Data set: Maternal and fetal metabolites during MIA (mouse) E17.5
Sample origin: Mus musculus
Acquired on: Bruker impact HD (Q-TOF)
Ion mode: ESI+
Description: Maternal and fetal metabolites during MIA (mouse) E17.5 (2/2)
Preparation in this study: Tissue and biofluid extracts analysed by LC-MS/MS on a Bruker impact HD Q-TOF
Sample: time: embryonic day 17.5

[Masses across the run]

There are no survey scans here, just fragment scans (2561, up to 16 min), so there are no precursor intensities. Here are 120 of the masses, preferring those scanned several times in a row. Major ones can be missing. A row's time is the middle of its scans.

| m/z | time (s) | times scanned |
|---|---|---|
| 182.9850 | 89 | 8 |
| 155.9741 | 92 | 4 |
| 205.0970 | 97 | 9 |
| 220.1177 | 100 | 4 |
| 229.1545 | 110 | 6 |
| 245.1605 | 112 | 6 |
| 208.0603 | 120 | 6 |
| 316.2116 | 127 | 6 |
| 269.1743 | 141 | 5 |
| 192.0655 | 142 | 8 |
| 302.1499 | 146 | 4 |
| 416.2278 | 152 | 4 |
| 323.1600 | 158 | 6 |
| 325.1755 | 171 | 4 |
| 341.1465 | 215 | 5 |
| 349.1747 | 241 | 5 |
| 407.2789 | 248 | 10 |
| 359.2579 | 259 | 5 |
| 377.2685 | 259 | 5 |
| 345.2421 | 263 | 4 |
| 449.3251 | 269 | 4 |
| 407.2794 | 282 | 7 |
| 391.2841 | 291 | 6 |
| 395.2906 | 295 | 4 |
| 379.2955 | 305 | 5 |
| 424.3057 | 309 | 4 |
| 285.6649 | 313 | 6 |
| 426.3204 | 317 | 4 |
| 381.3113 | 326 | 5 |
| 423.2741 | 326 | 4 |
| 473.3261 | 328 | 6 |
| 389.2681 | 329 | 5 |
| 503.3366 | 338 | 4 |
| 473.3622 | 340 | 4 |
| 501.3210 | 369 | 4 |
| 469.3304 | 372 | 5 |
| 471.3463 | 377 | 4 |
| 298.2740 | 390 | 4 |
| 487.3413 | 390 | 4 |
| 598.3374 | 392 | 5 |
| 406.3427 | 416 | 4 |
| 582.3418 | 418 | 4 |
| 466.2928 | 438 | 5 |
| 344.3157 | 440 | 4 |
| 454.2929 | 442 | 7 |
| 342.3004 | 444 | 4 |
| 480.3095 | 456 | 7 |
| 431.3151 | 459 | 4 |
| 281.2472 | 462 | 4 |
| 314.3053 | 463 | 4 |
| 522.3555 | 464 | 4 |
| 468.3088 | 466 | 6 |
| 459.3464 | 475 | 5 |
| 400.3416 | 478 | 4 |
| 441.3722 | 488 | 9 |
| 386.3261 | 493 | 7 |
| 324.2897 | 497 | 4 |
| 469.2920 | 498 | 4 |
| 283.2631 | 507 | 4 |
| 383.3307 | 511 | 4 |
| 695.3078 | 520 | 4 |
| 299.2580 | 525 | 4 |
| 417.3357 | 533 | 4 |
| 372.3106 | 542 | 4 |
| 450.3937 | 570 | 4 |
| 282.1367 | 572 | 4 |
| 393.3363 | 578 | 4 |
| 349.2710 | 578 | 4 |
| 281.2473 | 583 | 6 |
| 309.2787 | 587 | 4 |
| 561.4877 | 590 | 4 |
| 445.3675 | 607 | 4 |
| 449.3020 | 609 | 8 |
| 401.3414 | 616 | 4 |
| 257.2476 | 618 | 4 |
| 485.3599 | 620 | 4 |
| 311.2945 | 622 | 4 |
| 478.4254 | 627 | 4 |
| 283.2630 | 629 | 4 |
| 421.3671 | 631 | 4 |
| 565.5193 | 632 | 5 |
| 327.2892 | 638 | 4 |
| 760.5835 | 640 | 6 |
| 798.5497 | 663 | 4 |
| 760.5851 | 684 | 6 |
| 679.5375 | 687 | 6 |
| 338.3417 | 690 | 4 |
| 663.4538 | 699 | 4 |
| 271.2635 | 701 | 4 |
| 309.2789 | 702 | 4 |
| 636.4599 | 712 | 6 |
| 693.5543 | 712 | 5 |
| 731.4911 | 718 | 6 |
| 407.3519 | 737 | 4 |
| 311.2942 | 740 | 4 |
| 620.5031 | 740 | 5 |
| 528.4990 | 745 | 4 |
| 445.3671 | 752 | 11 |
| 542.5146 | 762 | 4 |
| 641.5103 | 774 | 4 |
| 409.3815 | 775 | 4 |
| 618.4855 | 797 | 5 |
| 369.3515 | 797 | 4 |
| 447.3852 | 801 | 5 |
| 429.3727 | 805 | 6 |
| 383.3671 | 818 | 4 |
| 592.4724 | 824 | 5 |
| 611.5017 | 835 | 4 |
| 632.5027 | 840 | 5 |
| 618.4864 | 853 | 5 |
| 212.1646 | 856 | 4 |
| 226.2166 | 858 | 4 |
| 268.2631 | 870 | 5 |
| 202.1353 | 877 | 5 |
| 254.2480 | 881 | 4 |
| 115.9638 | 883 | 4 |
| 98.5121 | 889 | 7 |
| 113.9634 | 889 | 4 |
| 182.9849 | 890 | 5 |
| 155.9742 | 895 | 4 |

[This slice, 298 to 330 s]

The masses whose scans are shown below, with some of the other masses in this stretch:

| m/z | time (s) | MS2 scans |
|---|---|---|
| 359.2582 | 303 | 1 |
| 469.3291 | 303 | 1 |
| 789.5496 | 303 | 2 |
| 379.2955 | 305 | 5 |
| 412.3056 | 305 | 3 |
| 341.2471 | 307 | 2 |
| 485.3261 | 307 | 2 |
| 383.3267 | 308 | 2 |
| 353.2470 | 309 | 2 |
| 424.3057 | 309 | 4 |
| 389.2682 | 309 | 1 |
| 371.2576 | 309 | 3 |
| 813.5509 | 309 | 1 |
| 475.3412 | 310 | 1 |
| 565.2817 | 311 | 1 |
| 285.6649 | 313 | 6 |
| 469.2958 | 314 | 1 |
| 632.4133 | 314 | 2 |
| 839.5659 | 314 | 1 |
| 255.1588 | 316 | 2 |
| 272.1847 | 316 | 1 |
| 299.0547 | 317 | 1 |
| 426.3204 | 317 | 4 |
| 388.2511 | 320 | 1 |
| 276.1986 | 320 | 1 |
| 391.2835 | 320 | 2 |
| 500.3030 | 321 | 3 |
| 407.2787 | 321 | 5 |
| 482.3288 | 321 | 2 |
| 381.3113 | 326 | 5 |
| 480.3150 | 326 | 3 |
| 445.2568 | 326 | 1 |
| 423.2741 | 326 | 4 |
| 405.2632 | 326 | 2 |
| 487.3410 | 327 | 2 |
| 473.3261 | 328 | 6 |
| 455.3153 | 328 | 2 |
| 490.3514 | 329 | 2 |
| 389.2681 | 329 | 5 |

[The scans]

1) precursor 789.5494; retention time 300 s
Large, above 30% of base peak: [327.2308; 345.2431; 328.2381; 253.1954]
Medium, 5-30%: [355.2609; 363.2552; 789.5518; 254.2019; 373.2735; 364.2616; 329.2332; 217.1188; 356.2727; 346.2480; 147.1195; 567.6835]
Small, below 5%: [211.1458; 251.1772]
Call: Best ion formula, uncertain: C46H77O10+. This scan alone may not settle the call. Estimated probability 0.89.
Peaks: 789.5518 precursor; 373.2735 C24H37O3+; 345.2431 C22H33O3+; 327.2308 C22H31O2+; 254.2019 C19H26+•; 253.1954 C19H25+

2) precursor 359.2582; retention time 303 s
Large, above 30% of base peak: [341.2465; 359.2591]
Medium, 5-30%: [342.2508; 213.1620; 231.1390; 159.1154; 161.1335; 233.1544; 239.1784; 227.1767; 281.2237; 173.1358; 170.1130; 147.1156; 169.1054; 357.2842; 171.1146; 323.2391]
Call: Composition C23H35O3+; not identified further. Estimated probability 0.99. Class: Steroids and steroid derivatives.
Peaks: 359.2591 precursor; 341.2465 C23H33O2+ (H2O lost); 239.1784 C18H23+

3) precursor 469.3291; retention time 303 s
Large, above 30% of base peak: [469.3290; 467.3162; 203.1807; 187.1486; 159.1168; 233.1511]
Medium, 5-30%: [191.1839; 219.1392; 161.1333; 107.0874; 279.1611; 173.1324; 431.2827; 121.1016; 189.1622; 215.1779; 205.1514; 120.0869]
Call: Best ion formula, uncertain: C30H45O4+. This scan alone may not settle the call.

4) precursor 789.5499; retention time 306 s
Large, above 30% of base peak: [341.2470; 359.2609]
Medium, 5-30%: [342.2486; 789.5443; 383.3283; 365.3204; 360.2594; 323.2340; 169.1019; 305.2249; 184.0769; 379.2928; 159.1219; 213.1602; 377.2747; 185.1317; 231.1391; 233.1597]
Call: Composition C46H77O10+; not identified further. Estimated probability 0.95.
Peaks: 789.5443 precursor; 365.3204 C27H41+; 341.2470 C23H33O2+; 185.1317 C14H17+; 169.1019 C13H13+

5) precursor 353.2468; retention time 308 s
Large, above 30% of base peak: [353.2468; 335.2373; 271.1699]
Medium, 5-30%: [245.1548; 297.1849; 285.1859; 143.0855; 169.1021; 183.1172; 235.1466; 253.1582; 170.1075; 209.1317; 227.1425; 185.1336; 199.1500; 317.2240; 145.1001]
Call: Composition C24H33O2+; not identified further. Estimated probability 1.00. Class: Steroids and steroid derivatives.
Peaks: 353.2468 precursor; 335.2373 C24H31O+ (H2O lost); 297.1849 C20H25O2+ (C4H8 lost); 271.1699 C18H23O2+ (C6H10 lost); 253.1582 C18H21O+; 227.1425 C16H19O+; 209.1317 C16H17+; 183.1172 C14H15+; 145.1001 C11H13+; 143.0855 C11H11+

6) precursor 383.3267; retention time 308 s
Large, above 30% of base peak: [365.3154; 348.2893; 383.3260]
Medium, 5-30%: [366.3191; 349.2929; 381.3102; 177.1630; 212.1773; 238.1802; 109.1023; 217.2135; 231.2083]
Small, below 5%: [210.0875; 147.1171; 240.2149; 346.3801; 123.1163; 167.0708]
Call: C22H43N2O3+; most likely C22H42N2O3 as [M+H]+. No structure assigned. Estimated probability 0.89.
Peaks: 383.3260 precursor; 365.3154 C22H41N2O2+ (H2O lost); 348.2893 C22H38NO2+ (H2O + NH3 lost); 238.1802 C14H24NO2+; 177.1630 C13H21+; 167.0708 C9H11O3+; 147.1171 C11H15+; 123.1163 C9H15+

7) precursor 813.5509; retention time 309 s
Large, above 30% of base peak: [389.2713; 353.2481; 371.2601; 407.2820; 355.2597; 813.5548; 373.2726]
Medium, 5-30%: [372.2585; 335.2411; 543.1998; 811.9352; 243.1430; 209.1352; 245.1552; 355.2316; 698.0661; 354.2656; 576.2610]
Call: Possibly a dimer of the ion at 407.2820.

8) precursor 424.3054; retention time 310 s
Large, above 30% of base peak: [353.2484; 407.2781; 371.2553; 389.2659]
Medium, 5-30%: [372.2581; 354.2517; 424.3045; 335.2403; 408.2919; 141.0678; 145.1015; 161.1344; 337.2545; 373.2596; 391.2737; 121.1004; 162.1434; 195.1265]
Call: Composition C24H42NO5+; not identified further.

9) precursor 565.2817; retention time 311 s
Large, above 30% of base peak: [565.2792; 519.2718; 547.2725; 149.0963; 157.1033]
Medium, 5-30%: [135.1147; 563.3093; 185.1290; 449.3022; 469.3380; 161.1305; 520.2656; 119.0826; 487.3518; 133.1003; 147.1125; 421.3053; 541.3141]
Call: Low-mass fragments fit 149.0963 C10H13O+, 147.1125 C6H15N2O2+.

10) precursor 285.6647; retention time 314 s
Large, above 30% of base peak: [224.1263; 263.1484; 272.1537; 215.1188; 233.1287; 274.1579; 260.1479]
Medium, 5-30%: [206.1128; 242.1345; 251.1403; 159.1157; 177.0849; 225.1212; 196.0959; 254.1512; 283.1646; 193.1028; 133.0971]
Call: Not annotated.

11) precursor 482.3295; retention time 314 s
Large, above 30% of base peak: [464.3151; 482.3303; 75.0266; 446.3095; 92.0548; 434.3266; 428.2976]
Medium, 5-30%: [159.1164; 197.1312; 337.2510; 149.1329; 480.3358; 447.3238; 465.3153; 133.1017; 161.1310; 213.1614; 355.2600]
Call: Best ion formula, uncertain: C27H48NO4S+. This spectrum alone may not be enough to confirm it.

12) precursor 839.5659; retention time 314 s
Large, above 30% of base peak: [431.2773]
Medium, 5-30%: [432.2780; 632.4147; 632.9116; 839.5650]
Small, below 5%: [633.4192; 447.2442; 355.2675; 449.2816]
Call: Best ion formula, uncertain: C48H80NaO10+. This ion alone may not settle the call. Estimated probability 0.74.

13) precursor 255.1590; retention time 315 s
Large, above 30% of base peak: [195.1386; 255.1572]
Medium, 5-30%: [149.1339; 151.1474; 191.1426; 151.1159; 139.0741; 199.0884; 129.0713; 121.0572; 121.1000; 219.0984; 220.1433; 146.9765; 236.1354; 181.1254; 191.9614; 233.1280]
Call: Neutral losses: C2H4O2 to 195.1386, CH2O2 + H2O to 191.1426. Low-mass fragments fit 151.1474 C11H19+.

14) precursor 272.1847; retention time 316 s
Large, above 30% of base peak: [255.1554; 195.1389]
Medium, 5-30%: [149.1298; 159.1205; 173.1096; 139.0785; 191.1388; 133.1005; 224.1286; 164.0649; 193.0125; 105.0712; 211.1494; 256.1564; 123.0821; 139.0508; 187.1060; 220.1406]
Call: No annotation.

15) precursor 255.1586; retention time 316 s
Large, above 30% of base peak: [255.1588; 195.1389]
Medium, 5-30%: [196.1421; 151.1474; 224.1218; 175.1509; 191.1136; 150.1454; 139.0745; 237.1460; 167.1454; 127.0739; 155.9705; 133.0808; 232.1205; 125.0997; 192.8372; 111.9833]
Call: Best ion formula, uncertain: C14H23O4+. This scan alone may not settle the call.

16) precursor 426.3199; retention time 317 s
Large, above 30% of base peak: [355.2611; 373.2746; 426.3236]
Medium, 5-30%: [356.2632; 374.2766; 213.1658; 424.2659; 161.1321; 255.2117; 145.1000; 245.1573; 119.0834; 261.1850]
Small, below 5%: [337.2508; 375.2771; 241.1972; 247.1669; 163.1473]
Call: Composition C24H44NO5+; not identified further. This scan alone may not settle the call.

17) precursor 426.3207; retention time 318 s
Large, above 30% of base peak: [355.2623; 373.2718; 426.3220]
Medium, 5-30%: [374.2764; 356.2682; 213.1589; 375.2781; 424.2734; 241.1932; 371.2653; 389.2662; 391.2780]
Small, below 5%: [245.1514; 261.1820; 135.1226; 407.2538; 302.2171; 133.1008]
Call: Composition C24H44NO5+; not identified further. This scan alone may not settle the call.

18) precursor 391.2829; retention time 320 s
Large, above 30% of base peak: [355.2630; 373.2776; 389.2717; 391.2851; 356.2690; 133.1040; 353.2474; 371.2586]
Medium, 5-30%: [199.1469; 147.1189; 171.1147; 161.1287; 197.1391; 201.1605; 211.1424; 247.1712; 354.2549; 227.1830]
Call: Composition C24H39O4+; not identified further. This scan alone may not settle the call.

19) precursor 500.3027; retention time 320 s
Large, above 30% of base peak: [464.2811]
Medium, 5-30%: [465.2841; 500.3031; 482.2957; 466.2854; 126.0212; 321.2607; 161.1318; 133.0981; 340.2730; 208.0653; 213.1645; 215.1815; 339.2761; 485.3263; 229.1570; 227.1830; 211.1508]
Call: Best ion formula, uncertain: C26H46NO6S+. Estimated probability 0.87. Class: Steroids and steroid derivatives.
Peaks: 500.3031 precursor; 464.2811 C26H42NO4S+ (2 H2O lost); 321.2607 C21H37S+; 227.1830 C14H27S+; 213.1645 C16H21+; 211.1508 C13H23S+; 161.1318 C12H17+; 126.0212 C2H8NO3S+
Structure candidates for C26H45NO6S [M+H]+, most likely first: Taurodeoxycholic acid, CC(CCC(=O)NCCS(=O)(=O)O)C1CCC2C3CCC4CC(O)CCC4(C)C3CC(O)C12C, p=0.25; CC(CCC(=O)NCCS(=O)(=O)O)C1CCC2C1C(C)CC1C2C(O)CC2CC(O)CCC21C, p=0.09; CC(CCC(=O)NCCS(=O)(=O)O)C1CCC2C3C(O)CC4C(O)CCCC4(C)C3CCC12C, p=0.05; something else, p=0.61

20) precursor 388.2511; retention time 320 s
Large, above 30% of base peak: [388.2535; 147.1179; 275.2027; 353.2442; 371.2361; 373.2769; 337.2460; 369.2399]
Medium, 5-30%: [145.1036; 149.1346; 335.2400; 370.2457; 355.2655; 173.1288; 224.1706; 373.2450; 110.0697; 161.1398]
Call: Low-mass fragments fit 173.1288 C8H17N2O2+, 161.1398 C6H17N4O+.

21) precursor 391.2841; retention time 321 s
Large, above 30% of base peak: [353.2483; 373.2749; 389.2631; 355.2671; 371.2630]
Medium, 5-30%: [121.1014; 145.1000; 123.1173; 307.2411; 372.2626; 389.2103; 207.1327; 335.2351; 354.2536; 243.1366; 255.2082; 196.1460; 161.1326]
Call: Low-mass fragments fit 161.1326 C12H17+, 123.1173 C9H15+, 121.1014 C9H13+.

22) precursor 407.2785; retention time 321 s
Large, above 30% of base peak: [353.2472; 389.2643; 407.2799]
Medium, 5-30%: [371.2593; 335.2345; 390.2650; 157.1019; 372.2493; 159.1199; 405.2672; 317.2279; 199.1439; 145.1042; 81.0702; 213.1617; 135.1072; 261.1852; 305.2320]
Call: Composition C24H39O5+; not identified further.

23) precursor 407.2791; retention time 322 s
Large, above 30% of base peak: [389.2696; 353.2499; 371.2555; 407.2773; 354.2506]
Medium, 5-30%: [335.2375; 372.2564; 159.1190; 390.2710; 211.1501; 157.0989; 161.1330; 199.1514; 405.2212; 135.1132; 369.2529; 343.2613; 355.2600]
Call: Composition C24H39O5+; not identified further. This scan alone may not settle the call.

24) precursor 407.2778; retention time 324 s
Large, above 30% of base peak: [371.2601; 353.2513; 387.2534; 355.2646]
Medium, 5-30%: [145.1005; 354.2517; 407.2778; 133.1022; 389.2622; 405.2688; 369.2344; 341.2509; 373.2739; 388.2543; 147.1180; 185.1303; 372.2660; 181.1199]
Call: Best ion formula, uncertain: C24H39O5+.

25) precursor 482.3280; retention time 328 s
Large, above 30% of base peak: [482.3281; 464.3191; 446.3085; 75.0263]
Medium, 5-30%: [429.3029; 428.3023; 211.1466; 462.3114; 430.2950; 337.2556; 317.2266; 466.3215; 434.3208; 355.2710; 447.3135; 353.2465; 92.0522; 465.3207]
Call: C27H48NO4S+; most likely C27H47NO4S as [M+H]+. No structure assigned. This scan alone may not settle the call. Estimated probability 0.73.
Peaks: 482.3281 precursor; 464.3191 C27H46NO3S+ (H2O lost); 446.3085 C27H44NO2S+ (2 H2O lost); 429.3029 C24H45O4S+ (C3H3N lost); 353.2465 C24H33O2+; 337.2556 C21H37OS+; 317.2266 C24H29+; 92.0522 C3H10NS+; 75.0263 C3H7S+
Structure candidates for C27H47NO4S [M+H]+, most likely first: CSCCNC(=O)CCC(C)C1CCC2C3C(O)CC4CC(O)CCC4(C)C3CC(O)C12C, p=0.30; CSCCNC(=O)CCC(C)C1CCC2C3C(O)C(O)C4CC(O)CCC4(C)C3CCC12C, p=0.09; something else, p=0.61

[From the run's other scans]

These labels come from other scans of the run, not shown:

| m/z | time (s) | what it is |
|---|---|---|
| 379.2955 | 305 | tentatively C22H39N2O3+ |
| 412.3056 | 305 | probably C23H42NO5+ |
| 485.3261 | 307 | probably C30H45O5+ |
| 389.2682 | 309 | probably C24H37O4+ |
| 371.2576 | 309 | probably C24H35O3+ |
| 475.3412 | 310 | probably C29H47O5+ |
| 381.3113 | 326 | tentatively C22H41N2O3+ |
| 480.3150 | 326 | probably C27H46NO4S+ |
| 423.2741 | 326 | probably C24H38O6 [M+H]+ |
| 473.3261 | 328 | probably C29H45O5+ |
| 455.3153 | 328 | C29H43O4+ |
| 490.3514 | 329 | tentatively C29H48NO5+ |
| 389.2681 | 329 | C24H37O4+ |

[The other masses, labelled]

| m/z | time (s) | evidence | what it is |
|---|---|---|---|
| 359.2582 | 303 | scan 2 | C23H35O3+ |
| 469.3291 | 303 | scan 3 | tentatively C30H45O4+ |
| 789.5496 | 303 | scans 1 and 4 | tentatively C46H77O10+ |
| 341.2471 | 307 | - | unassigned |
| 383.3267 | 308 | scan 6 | probably C22H42N2O3 [M+H]+ |
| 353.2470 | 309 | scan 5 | C24H33O2+ |
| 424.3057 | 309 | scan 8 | probably C24H42NO5+ |
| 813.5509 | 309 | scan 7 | unassigned |
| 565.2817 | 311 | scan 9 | unassigned |
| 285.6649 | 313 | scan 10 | unassigned |
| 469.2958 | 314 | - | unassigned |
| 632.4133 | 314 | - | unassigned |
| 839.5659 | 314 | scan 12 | tentatively C48H80NaO10+ |
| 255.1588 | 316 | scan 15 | tentatively C14H23O4+ |
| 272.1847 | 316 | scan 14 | unassigned |
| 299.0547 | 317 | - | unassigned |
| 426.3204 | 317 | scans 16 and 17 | probably C24H44NO5+ |
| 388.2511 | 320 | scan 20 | unassigned |
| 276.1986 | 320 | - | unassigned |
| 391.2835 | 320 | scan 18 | probably C24H39O4+ |
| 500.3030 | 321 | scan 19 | tentatively C26H46NO6S+ |
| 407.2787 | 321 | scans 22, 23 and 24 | probably C24H39O5+ |
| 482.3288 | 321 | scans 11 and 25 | probably C27H47NO4S [M+H]+ |
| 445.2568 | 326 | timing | probably [M+Na]+ of the molecule that gives 423.2741 (C24H38O6) |
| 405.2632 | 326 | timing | probably [M+H-H2O]+ of the molecule that gives 423.2741 (C24H38O6) |
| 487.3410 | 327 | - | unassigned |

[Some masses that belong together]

- At 326 s, 3 masses probably come from one molecule, C24H38O6: 423.2741 [M+H]+, 445.2568 [M+Na]+ and 405.2632 [M+H-H2O]+.